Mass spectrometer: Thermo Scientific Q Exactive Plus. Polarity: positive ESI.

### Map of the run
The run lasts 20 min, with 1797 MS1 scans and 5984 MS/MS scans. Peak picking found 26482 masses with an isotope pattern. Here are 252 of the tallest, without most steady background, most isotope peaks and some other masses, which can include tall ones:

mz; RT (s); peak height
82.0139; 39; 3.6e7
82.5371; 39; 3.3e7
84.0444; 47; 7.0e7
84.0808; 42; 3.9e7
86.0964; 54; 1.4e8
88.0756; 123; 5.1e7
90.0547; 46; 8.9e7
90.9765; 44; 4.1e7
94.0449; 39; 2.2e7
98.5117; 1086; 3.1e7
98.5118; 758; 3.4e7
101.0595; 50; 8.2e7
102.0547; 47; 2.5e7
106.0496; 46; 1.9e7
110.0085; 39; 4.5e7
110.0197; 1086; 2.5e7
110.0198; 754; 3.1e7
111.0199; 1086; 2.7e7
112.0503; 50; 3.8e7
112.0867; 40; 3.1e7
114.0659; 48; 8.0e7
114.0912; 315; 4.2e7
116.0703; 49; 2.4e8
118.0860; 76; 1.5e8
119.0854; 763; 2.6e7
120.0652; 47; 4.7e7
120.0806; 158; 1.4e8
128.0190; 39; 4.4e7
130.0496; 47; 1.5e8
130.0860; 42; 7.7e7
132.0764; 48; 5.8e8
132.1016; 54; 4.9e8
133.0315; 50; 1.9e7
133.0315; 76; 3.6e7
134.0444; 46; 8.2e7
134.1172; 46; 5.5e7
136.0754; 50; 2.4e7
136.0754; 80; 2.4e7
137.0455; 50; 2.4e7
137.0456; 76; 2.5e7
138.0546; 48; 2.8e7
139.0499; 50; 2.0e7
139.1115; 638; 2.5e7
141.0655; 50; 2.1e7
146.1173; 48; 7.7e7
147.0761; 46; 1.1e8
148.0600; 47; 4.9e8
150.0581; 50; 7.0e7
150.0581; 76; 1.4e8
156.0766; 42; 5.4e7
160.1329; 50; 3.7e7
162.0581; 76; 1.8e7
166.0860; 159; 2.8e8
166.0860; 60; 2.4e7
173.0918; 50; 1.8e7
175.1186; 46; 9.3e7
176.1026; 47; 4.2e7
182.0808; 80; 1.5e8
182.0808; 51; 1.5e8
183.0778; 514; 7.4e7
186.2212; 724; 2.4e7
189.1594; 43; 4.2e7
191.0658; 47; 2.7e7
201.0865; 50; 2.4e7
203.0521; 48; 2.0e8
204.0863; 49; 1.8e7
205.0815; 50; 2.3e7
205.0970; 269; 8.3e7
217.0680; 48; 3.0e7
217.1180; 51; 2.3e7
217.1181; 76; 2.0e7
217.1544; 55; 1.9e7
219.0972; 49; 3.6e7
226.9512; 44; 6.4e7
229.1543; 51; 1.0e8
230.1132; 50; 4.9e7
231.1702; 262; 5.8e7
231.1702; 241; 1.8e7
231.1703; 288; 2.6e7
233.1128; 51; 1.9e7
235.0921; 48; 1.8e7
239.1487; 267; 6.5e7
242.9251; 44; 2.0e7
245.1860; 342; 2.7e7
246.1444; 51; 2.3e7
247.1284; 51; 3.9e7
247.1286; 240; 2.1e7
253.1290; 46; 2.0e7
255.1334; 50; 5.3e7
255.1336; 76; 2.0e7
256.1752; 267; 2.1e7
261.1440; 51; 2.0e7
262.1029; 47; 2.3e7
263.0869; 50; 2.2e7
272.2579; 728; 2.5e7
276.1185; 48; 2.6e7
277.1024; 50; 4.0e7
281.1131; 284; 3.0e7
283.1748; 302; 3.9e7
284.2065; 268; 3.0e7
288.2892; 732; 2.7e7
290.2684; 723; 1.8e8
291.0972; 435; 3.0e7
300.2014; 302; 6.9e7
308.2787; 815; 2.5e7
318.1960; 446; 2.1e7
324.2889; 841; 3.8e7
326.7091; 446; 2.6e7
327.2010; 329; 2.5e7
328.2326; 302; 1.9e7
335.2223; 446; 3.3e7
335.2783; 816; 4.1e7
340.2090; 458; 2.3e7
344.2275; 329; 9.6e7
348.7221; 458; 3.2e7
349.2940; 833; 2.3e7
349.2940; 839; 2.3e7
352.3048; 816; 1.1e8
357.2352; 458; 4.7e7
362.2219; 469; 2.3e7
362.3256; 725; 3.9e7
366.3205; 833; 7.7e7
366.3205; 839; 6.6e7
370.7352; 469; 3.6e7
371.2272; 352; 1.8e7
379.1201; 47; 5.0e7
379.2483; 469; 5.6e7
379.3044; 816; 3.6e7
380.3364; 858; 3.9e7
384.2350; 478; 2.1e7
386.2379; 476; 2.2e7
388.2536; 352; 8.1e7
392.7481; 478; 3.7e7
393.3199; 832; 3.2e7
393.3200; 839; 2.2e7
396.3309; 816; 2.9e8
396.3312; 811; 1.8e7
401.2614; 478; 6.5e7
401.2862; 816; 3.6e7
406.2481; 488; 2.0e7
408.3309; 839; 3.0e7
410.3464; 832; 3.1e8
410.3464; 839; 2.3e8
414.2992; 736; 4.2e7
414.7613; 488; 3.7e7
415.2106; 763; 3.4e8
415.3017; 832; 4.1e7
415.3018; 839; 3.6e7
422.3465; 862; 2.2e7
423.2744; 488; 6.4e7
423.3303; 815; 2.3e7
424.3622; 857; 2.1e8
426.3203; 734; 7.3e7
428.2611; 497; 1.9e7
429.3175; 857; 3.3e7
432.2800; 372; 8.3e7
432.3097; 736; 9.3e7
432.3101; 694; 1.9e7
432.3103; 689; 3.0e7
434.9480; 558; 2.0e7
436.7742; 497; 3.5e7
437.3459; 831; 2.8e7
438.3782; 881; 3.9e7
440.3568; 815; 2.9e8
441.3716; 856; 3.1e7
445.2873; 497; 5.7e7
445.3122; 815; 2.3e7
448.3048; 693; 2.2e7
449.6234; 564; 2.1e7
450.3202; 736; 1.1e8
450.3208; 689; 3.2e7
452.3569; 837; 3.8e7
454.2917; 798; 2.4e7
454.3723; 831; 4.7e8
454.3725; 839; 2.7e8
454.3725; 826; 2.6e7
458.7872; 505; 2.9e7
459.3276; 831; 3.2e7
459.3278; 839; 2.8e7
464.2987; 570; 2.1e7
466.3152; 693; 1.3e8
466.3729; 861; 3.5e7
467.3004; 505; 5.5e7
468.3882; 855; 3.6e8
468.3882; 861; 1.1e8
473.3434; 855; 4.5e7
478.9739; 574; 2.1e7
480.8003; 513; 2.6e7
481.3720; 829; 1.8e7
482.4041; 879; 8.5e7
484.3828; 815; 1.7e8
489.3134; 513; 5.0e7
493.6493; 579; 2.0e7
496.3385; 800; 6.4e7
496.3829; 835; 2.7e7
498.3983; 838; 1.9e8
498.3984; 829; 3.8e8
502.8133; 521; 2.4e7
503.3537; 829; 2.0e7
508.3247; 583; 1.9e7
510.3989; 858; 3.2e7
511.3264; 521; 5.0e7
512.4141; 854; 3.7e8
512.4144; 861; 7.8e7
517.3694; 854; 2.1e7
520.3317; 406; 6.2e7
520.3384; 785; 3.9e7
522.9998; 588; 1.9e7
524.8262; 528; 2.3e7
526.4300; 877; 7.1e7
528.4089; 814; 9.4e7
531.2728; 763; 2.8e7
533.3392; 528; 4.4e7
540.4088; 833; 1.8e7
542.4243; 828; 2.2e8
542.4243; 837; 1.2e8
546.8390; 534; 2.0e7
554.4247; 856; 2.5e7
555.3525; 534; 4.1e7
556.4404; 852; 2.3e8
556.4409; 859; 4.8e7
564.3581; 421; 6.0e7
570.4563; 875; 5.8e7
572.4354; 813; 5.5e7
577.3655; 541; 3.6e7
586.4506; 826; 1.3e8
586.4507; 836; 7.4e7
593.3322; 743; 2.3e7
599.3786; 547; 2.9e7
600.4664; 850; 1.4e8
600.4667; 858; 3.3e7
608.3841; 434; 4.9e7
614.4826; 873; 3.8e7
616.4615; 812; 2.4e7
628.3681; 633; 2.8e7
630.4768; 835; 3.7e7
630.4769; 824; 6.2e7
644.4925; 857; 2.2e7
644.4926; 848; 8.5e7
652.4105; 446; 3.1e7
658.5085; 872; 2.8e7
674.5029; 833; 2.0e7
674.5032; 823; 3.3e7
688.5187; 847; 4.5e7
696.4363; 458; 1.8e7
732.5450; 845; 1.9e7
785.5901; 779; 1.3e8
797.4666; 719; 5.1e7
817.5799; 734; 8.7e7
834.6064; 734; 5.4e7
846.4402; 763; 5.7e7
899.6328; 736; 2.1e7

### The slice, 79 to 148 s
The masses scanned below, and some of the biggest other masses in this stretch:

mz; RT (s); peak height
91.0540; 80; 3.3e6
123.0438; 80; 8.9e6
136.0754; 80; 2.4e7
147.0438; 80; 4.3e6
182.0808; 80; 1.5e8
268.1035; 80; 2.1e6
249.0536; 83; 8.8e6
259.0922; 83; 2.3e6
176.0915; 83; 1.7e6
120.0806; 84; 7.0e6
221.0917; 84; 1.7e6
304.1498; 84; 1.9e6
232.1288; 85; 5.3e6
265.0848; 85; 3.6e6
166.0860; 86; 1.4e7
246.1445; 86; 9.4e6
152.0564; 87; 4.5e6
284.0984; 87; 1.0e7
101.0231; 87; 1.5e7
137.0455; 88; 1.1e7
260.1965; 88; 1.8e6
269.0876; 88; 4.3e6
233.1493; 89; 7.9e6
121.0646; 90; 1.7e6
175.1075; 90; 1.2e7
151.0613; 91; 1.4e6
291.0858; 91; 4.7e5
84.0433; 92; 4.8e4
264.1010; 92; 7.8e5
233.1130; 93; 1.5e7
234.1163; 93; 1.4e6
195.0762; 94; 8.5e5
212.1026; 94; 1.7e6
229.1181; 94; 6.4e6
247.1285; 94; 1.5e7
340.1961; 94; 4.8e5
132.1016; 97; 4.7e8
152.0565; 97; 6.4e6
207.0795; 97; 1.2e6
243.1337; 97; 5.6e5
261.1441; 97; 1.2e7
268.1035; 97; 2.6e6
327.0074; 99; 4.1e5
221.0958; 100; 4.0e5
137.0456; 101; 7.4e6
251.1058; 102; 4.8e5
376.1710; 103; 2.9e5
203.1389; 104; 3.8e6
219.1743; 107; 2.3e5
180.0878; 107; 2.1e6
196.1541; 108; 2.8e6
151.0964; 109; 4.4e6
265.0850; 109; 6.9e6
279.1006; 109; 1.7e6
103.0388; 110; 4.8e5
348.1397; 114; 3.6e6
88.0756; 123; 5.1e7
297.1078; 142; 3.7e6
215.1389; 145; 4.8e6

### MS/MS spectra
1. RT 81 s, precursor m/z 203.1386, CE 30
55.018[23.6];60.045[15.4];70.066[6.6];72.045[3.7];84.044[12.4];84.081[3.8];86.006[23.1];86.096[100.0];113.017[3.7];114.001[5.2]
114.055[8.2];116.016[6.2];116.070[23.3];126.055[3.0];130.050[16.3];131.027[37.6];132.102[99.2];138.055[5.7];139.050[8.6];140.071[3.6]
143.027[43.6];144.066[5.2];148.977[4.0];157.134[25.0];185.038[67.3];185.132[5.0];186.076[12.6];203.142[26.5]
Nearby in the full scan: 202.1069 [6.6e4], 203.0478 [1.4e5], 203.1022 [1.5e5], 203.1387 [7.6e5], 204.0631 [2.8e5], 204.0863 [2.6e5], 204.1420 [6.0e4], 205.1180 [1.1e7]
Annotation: Composition C9H19N2O3+; not identified further.
Structure candidates for C9H18N2O3 [M+H]+, most likely first: Ala-Leu, CC(C)CC(NC(=O)C(C)N)C(=O)O, p=0.36; Ala-Ile, CCC(C)C(NC(=O)C(C)N)C(=O)O, p=0.20; other, p=0.44
Peak assignments: 55.018 C3H3O+; 60.045 C2H6NO+; 70.066 C4H8N+; 84.044 C4H6NO+; 86.096 C5H12N+; 114.055 C5H8NO2+ (C4H11NO lost); 116.070 C5H10NO2+ (C4H9NO lost); 130.050 C5H8NO3+ (C4H11N lost); 132.102 C6H14NO2+ (C3H5NO lost); 144.066 C6H10NO3+ (C3H9N lost); 157.134 C8H17N2O+ (CH2O2 lost)

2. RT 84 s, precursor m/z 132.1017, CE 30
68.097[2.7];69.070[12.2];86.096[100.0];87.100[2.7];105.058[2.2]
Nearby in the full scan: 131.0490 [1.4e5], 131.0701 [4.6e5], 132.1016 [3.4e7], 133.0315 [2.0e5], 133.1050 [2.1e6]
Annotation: C6H14NO2+; most likely C6H13NO2 as [M+H]+. No structure assigned.
Structure candidates for C6H13NO2 [M+H]+, most likely first: Leucine, CC(C)CC(N)C(=O)O, p=0.31; Isoleucine, CCC(C)C(N)C(=O)O, p=0.05; other, p=0.64
Peak assignments: 69.070 C5H9+ (CH5NO2 lost); 86.096 C5H12N+ (CH2O2 lost)

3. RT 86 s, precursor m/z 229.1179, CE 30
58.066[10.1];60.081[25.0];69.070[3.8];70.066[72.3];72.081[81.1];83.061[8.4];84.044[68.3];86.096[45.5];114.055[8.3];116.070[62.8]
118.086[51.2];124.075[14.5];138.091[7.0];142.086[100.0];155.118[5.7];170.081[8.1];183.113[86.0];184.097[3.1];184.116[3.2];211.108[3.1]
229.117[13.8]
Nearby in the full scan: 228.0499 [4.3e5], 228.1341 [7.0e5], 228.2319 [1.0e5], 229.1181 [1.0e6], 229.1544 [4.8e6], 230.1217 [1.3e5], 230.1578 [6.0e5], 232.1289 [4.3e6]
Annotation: Composition C10H17N2O4+; not identified further.
Peak assignments: 58.066 C3H8N+; 60.081 C3H10N+; 70.066 C4H8N+; 72.081 C4H10N+; 83.061 C4H7N2+; 84.044 C4H6NO+; 86.096 C5H12N+; 114.055 C5H8NO2+; 116.070 C5H10NO2+; 118.086 C5H12NO2+; 124.075 C7H10NO+; 138.091 C8H12NO+ (C2H5NO3 lost); 142.086 C7H12NO2+ (C3H5NO2 lost); 155.118 C8H15N2O+ (C2H2O3 lost); 170.081 C8H12NO3+ (C2H5NO lost); 183.113 C9H15N2O2+ (CH2O2 lost); 229.117 C10H17N2O4+ (precursor)

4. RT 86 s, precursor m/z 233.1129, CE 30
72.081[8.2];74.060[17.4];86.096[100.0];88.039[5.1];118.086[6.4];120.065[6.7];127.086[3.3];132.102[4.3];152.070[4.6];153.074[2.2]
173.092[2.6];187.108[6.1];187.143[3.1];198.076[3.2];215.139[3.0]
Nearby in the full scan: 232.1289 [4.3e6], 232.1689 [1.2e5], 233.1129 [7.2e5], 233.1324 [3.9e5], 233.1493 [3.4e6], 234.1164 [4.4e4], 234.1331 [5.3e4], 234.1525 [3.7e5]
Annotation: C9H17N2O5+; most likely C9H16N2O5 as [M+H]+. No structure assigned. Likely class: Carboxylic acids and derivatives.
Structure candidates for C9H16N2O5 [M+H]+, most likely first: Aspartyl-Valine, CC(C)C(NC(=O)C(N)CC(=O)O)C(=O)O, p=0.18; other, p=0.82
Peak assignments: 72.081 C4H10N+; 74.060 C3H8NO+; 86.096 C5H12N+; 88.039 C3H6NO2+; 118.086 C5H12NO2+; 120.065 C4H10NO3+; 132.102 C6H14NO2+; 152.070 C8H10NO2+; 187.108 C8H15N2O3+ (CH2O2 lost)

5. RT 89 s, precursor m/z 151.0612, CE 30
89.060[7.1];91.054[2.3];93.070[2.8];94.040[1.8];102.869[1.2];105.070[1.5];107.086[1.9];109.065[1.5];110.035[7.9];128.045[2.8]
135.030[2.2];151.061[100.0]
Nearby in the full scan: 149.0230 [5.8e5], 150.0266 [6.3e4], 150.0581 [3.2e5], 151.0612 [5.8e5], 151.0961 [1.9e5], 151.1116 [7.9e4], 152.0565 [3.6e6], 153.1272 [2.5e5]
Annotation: Composition C6H7N4O+; not identified further.

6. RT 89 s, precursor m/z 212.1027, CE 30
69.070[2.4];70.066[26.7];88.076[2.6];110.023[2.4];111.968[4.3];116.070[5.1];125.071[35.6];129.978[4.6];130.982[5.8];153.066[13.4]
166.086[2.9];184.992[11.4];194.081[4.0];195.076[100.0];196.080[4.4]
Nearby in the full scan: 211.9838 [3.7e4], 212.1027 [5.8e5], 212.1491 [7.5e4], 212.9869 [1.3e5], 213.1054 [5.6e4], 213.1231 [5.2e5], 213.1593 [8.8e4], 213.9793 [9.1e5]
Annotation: C9H14N3O3+; most likely C9H13N3O3 as [M+H]+. No structure assigned.
Structure candidates for C9H13N3O3 [M+H]+, most likely first: NC(=O)CC1NC(=O)C2CCCN2C1=O (in silico), p=0.12; other, p=0.88
Peak assignments: 70.066 C4H8N+; 116.070 C5H10NO2+ (C4H4N2O lost); 125.071 C6H9N2O+ (C3H5NO2 lost); 153.066 C7H9N2O2+ (C2H5NO lost); 195.076 C9H11N2O3+ (NH3 lost)

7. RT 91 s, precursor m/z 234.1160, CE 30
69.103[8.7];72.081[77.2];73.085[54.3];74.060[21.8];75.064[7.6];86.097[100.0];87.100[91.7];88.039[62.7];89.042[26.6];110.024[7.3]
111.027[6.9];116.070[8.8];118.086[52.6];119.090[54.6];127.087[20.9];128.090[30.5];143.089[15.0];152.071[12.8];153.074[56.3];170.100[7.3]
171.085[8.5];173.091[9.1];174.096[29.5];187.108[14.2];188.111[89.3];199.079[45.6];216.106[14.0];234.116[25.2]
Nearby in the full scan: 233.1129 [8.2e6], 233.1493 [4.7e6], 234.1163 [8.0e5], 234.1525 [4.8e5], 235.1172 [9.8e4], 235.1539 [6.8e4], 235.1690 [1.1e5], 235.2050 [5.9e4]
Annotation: Composition C9H17N2O5+; not identified further. The selected precursor is its M+1 isotope peak.

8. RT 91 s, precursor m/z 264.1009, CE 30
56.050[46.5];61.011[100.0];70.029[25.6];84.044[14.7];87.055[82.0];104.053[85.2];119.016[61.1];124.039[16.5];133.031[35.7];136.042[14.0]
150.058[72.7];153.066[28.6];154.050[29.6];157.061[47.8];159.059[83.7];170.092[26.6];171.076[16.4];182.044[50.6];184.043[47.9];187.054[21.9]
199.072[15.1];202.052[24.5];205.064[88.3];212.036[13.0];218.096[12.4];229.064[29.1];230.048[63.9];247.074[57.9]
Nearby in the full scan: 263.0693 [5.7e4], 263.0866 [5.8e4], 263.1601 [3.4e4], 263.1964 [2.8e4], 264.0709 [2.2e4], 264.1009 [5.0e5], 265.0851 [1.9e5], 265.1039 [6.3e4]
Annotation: C9H18N3O4S+; most likely C9H17N3O4S as [M+H]+. No structure assigned.
Structure candidates for C9H17N3O4S [M+H]+, most likely first: Asn-Met, CSCCC(NC(=O)C(N)CC(N)=O)C(=O)O, p=0.47; other, p=0.53
Peak assignments: 56.050 C3H6N+; 61.011 C2H5S+; 70.029 C3H4NO+; 84.044 C4H6NO+; 87.055 C3H7N2O+; 104.053 C4H10NS+; 119.016 C4H7O2S+; 124.039 C6H6NO2+; 133.031 C5H9O2S+; 136.042 C4H10NO2S+; 150.058 C5H12NO2S+; 153.066 C7H9N2O2+; 154.050 C7H8NO3+; 157.061 C6H9N2O3+; 159.059 C6H11N2OS+; 170.092 C7H12N3O2+ (C2H6O2S lost); 171.076 C7H11N2O3+ (C2H7NOS lost); 184.043 C8H10NO2S+; 187.054 C7H11N2O2S+ (C2H7NO2 lost); 199.072 C8H11N2O4+; 202.052 C8H12NO3S+ (CH6N2O lost); 205.064 C7H13N2O3S+ (C2H5NO lost); 218.096 C8H16N3O2S+ (CH2O2 lost); 229.064 C9H13N2O3S+ (H2O + NH3 lost); 247.074 C9H15N2O4S+ (NH3 lost)

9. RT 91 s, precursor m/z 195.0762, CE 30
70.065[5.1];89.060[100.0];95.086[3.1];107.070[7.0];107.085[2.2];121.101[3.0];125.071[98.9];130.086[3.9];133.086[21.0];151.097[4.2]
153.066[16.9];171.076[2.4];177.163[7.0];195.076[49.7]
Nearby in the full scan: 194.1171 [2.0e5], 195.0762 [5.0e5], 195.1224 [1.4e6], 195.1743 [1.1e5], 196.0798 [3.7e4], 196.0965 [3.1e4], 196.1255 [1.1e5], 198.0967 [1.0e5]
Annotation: Elutes with scan 6, and together they fit one molecule, C9H13N3O3, as [M+H]+ there and [M+H-NH3]+ here. The ion is then C9H11N2O3+.

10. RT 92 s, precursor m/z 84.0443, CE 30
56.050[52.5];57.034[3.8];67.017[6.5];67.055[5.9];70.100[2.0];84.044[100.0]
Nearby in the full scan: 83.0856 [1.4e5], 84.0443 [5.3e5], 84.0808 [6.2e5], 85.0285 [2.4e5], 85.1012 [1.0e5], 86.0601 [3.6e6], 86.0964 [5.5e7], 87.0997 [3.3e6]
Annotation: Composition C4H6NO+; not identified further. Possibly formed in the source.
Peak assignments: 56.050 C3H6N+ (CO lost); 57.034 C3H5O+ (HCN lost); 67.017 C4H3O+ (NH3 lost); 84.044 C4H6NO+ (precursor)

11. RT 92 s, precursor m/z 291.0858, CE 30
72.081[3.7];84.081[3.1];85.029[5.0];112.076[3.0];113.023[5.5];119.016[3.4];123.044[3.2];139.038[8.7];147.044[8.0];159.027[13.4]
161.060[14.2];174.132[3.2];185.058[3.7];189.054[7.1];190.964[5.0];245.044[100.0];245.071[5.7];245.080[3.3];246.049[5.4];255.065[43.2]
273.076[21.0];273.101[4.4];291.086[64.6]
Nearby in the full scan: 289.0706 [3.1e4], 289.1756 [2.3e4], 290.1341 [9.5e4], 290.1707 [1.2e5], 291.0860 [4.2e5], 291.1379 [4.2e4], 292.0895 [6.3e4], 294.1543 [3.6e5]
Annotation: C15H15O6+; most likely C15H14O6 as [M+H]+. No structure assigned.
Structure candidates for C15H14O6 [M+H]+, most likely first: epicatechin, Oc1cc(O)c2c(c1)OC(c1ccc(O)c(O)c1)C(O)C2, p=0.15; 3`,4,4`,5,7-Pentahydroxyflavan, Oc1cc(O)c2c(c1)OC(c1ccc(O)c(O)c1)CC2O, p=0.06; Oc1cc(O)c(CC2OC2c2ccc(O)c(O)c2)c(O)c1, p=0.05; other, p=0.74
Peak assignments: 85.029 C4H5O2+; 113.023 C5H5O3+; 139.038 C7H7O3+; 147.044 C9H7O2+; 161.060 C10H9O2+; 189.054 C11H9O3+; 245.044 C13H9O5+ (C2H6O lost); 255.065 C15H11O4+ (2 H2O lost); 273.076 C15H13O5+ (H2O lost); 291.086 C15H15O6+ (precursor)

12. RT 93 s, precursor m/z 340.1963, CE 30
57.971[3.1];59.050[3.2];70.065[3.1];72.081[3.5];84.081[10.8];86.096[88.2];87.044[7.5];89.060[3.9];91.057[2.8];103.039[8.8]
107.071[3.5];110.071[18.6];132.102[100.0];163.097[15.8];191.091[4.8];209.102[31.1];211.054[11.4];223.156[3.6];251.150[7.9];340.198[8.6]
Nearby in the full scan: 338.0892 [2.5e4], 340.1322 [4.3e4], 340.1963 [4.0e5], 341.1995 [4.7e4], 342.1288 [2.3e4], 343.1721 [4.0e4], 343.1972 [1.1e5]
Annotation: Best ion formula, uncertain: C14H30NO8+.
Peak assignments: 84.081 C5H10N+; 86.096 C5H12N+; 87.044 C4H7O2+; 103.039 C4H7O3+; 132.102 C6H14NO2+; 163.097 C7H15O4+; 191.091 C8H15O5+; 209.102 C8H17O6+; 340.198 C14H30NO8+ (precursor)

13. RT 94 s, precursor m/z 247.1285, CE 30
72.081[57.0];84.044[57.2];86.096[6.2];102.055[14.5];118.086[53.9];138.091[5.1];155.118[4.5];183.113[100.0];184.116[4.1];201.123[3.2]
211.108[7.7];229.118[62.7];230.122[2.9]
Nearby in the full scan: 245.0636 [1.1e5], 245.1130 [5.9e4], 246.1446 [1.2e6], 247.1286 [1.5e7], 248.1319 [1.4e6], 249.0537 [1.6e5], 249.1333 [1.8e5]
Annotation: [M+H]+ of C10H18N2O5; a weak lead is H-glu-val-oh, CC(C)C(NC(=O)C(N)CCC(=O)O)C(=O)O or something close to it.
Peak assignments: 72.081 C4H10N+; 84.044 C4H6NO+; 86.096 C5H12N+; 102.055 C4H8NO2+; 118.086 C5H12NO2+; 138.091 C8H12NO+; 155.118 C8H15N2O+ (C2H4O4 lost); 183.113 C9H15N2O2+ (CH2O2 + H2O lost); 211.108 C10H15N2O3+ (2 H2O lost); 229.118 C10H17N2O4+ (H2O lost)

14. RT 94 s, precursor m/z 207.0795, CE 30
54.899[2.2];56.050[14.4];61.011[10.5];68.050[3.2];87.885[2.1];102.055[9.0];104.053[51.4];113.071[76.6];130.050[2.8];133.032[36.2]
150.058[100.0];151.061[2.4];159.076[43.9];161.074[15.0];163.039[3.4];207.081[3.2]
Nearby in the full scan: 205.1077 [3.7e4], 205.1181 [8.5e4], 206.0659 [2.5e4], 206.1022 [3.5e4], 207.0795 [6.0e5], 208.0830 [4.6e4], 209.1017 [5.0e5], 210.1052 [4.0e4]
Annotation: [M+H]+, C7H14N2O3S, CSCCC(NC(=O)CN)C(=O)O, Glycyl-dl-methionine [level 2].
Peak assignments: 56.050 C3H6N+; 61.011 C2H5S+; 68.050 C4H6N+; 102.055 C4H8NO2+; 104.053 C4H10NS+; 113.071 C5H9N2O+ (C2H6O2S lost); 130.050 C5H8NO3+ (C2H7NS lost); 133.032 C5H9O2S+ from *C(CCSC)C(=O)O; 150.058 C5H12NO2S+ from *NC(CCSC)C(=O)O; 159.076 C6H11N2O3+ (CH4S lost); 161.074 C6H13N2OS+ (CH2O2 lost); 207.081 C7H15N2O3S+ (precursor)

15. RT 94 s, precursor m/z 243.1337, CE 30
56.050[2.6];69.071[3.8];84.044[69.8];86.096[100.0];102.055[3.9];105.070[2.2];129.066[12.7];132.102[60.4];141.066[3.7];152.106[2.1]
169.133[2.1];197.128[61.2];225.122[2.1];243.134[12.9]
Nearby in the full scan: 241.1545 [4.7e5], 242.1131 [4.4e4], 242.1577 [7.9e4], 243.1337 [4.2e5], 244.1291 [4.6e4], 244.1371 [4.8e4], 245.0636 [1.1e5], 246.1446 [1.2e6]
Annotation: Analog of Pyroglutamylvaline (CC(C)C(NC(=O)C1CCC(=O)N1)C(=O)O); mass difference +14.0157, +CH2. So [M+H]+ of C11H18N2O4. Reads as one more CH2 (methylated form or homolog). Treat the relationship as a lead only.
Peak assignments: 56.050 C3H6N+; 69.071 C5H9+; 84.044 C4H6NO+; 86.096 C5H12N+; 129.066 C5H9N2O2+; 132.102 C6H14NO2+; 152.106 C9H14NO+ (C2H5NO3 lost); 169.133 C9H17N2O+ (C2H2O3 lost); 197.128 C10H17N2O2+ (CH2O2 lost); 225.122 C11H17N2O3+ (H2O lost); 243.134 C11H19N2O4+ (precursor)

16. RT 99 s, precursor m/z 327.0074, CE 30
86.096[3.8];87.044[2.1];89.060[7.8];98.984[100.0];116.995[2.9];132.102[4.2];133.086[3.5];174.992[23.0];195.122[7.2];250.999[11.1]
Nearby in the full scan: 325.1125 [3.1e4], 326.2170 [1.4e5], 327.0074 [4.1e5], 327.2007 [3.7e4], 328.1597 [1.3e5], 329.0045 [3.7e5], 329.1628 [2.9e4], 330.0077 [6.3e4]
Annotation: Best ion formula, uncertain: C9H19Cl3O4P+.
Structure candidates for C9H18Cl3O4P [M+H]+, most likely first: Tris(2-chloropropyl) phosphate, CC(Cl)COP(=O)(OCC(C)Cl)OCC(C)Cl, p=0.19; Tris(1-chloro-2-propyl)phosphate, CC(CCl)OP(=O)(OC(C)CCl)OC(C)CCl, p=0.17; bis(1-chloropropan-2-yl) 2-chloropropyl phosphate, CC(Cl)COP(=O)(OC(C)CCl)OC(C)CCl, p=0.06; 1-chloropropan-2-yl bis(2-chloropropyl) phosphate, CC(Cl)COP(=O)(OCC(C)Cl)OC(C)CCl, p=0.04; Tris(3-chloropropyl) phosphate, O=P(OCCCCl)(OCCCCl)OCCCCl, p=0.04; other, p=0.50

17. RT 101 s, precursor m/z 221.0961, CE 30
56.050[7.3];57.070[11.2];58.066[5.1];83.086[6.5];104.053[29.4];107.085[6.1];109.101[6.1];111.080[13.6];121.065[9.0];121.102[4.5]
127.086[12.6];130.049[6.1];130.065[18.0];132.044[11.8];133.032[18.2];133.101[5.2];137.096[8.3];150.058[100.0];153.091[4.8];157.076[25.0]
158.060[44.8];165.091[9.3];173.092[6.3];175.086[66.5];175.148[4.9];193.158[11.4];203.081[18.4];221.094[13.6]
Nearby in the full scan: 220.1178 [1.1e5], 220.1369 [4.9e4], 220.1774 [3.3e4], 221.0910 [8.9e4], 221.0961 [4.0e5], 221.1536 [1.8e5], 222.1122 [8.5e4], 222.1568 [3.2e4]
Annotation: [M+H]+ of C8H16N2O3S; a weak lead is Alanyl-methionine, CSCCC(NC(=O)C(C)N)C(=O)O or something close to it.

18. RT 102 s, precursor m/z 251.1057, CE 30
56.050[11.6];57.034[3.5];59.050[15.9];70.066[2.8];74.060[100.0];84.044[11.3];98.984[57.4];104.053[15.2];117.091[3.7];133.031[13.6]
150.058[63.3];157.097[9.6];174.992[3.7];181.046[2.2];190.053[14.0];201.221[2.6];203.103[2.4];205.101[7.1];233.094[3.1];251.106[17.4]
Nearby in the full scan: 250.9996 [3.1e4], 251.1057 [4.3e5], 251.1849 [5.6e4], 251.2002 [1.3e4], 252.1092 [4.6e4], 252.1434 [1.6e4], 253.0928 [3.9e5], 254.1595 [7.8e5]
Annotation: [M+H]+ of C9H18N2O4S; probably Thr-Met, CSCCC(NC(=O)C(N)C(C)O)C(=O)O or a near isomer.
Peak assignments: 56.050 C3H6N+; 59.050 C3H7O+; 74.060 C3H8NO+; 84.044 C4H6NO+; 104.053 C4H10NS+; 133.031 C5H9O2S+; 150.058 C5H12NO2S+; 157.097 C7H13N2O2+ (C2H6O2S lost); 190.053 C7H12NO3S+ (C2H7NO lost); 205.101 C8H17N2O2S+ (CH2O2 lost); 251.106 C9H19N2O4S+ (precursor)

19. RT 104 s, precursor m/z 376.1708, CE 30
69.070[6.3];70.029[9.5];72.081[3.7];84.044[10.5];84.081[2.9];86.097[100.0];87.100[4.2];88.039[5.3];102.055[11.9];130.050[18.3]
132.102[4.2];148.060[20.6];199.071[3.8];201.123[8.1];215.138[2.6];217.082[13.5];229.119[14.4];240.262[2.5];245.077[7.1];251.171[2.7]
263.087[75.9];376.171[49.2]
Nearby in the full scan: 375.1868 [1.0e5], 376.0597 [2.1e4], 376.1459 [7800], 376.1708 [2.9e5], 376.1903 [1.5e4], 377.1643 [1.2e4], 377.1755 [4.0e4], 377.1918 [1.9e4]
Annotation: [M+H]+ of C15H25N3O8; a weak lead is Ile-Asp-Glu, CCC(C)C(N)C(=O)NC(CC(=O)O)C(=O)NC(CCC(=O)O)C(=O)O or something close to it. Likely class: Polypeptides.
Structure candidates for C15H25N3O8 [M+H]+, most likely first: Ile-Asp-Glu, CCC(C)C(N)C(=O)NC(CC(=O)O)C(=O)NC(CCC(=O)O)C(=O)O, p=0.28; Leu-Asp-Glu, CC(C)CC(N)C(=O)NC(CC(=O)O)C(=O)NC(CCC(=O)O)C(=O)O, p=0.05; other, p=0.67
Peak assignments: 69.070 C5H9+; 70.029 C3H4NO+; 84.044 C4H6NO+; 86.097 C5H12N+; 88.039 C3H6NO2+; 102.055 C4H8NO2+; 130.050 C5H8NO3+; 132.102 C6H14NO2+; 148.060 C5H10NO4+; 201.123 C9H17N2O3+; 217.082 C8H13N2O5+; 229.119 C10H17N2O4+; 245.077 C9H13N2O6+; 263.087 C9H15N2O7+; 376.171 C15H26N3O8+ (precursor)

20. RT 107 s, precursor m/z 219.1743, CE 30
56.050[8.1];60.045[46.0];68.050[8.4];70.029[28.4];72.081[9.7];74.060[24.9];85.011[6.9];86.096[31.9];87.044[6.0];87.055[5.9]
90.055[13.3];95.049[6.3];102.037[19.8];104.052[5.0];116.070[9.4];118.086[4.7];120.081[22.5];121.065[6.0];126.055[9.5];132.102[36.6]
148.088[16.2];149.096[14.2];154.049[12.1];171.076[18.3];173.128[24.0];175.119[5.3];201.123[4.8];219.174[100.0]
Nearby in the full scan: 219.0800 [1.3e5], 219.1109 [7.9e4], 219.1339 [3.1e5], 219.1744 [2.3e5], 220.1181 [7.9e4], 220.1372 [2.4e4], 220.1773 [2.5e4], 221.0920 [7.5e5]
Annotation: Small ions: 149.096 C10H13O+, 121.065 C8H9O+, 95.049 C6H7O+. No formula scored well. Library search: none. The spectrum may be mixed.

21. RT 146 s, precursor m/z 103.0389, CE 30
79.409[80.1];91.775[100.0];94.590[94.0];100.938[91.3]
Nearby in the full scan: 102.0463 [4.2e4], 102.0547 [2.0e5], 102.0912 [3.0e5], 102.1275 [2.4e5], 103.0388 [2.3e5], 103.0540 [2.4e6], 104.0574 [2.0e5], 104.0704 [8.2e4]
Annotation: Best ion formula, uncertain: C4H7O3+. A better scan would help confirm this. Some main peaks are unassigned, so the spectrum may be mixed. The spectrum may be mixed.

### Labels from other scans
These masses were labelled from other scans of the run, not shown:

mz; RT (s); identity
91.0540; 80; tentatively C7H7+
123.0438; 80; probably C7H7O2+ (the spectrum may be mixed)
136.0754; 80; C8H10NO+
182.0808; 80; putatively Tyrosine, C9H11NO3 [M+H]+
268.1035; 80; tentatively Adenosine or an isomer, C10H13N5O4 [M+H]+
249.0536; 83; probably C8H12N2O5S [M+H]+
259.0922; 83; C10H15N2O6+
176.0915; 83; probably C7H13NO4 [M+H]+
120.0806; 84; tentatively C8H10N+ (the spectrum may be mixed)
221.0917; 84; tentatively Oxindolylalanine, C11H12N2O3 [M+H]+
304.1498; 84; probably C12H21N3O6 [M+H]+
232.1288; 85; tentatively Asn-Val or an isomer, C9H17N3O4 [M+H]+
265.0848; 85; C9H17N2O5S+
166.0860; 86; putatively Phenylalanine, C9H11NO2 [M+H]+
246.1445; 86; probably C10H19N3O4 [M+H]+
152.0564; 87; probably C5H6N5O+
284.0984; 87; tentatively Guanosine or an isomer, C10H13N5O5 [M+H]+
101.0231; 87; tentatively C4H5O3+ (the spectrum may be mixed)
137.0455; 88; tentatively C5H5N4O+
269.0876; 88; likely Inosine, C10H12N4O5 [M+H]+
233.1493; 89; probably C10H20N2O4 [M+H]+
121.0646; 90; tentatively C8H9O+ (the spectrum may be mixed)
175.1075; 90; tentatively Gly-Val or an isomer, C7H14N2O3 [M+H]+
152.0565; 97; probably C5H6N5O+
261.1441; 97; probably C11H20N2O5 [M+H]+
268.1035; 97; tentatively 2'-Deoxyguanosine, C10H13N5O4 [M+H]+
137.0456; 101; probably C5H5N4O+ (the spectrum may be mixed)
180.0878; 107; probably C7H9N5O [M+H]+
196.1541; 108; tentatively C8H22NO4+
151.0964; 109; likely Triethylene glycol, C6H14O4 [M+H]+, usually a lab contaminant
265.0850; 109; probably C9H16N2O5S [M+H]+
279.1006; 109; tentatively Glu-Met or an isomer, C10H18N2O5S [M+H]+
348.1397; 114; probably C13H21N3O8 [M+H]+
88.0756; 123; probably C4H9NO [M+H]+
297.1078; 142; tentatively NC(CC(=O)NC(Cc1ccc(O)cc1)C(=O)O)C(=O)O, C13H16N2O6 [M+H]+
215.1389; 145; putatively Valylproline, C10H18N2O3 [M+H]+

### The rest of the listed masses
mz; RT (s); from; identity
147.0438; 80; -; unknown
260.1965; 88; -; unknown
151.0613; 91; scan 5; probably C6H7N4O+
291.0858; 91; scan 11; probably C15H14O6 [M+H]+
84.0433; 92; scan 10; C4H6NO+
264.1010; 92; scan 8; probably C9H17N3O4S [M+H]+
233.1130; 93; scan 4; probably C9H16N2O5 [M+H]+
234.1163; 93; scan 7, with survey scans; probably an isotope peak of 233.1130
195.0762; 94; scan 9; probably C9H11N2O3+ (the spectrum may be mixed)
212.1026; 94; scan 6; probably C9H13N3O3 [M+H]+
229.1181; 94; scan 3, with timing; probably [M+H-H2O]+ of the molecule that gives 247.1285 (tentatively H-glu-val-oh or an isomer)
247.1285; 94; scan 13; tentatively H-glu-val-oh or an isomer, C10H18N2O5 [M+H]+
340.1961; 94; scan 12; tentatively C14H30NO8+
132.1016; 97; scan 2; probably C6H13NO2 [M+H]+
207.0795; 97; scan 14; putatively Glycyl-dl-methionine, C7H14N2O3S [M+H]+
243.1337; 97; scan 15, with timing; probably [M+H-H2O]+ of the molecule that gives 261.1441 (C11H20N2O5)
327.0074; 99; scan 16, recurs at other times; tentatively C9H19Cl3O4P+ (perhaps background, or a peak's tail)
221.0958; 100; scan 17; tentatively Alanyl-methionine or an isomer, C8H16N2O3S [M+H]+
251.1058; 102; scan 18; likely Thr-Met or an isomer, C9H18N2O4S [M+H]+
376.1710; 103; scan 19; tentatively Ile-Asp-Glu or an isomer, C15H25N3O8 [M+H]+
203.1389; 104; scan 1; C9H19N2O3+
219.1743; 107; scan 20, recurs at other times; unknown (perhaps background, or a peak's tail)
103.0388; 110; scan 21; tentatively C4H7O3+ (the spectrum may be mixed)

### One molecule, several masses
- At 94 s, 2 masses probably come from one molecule, tentatively H-glu-val-oh or an isomer (C10H18N2O5): 247.1285 [M+H]+ and 229.1181 [M+H-H2O]+.
- At 97 s, 2 masses probably come from one molecule, C11H20N2O5: 261.1441 [M+H]+ and 243.1337 [M+H-H2O]+.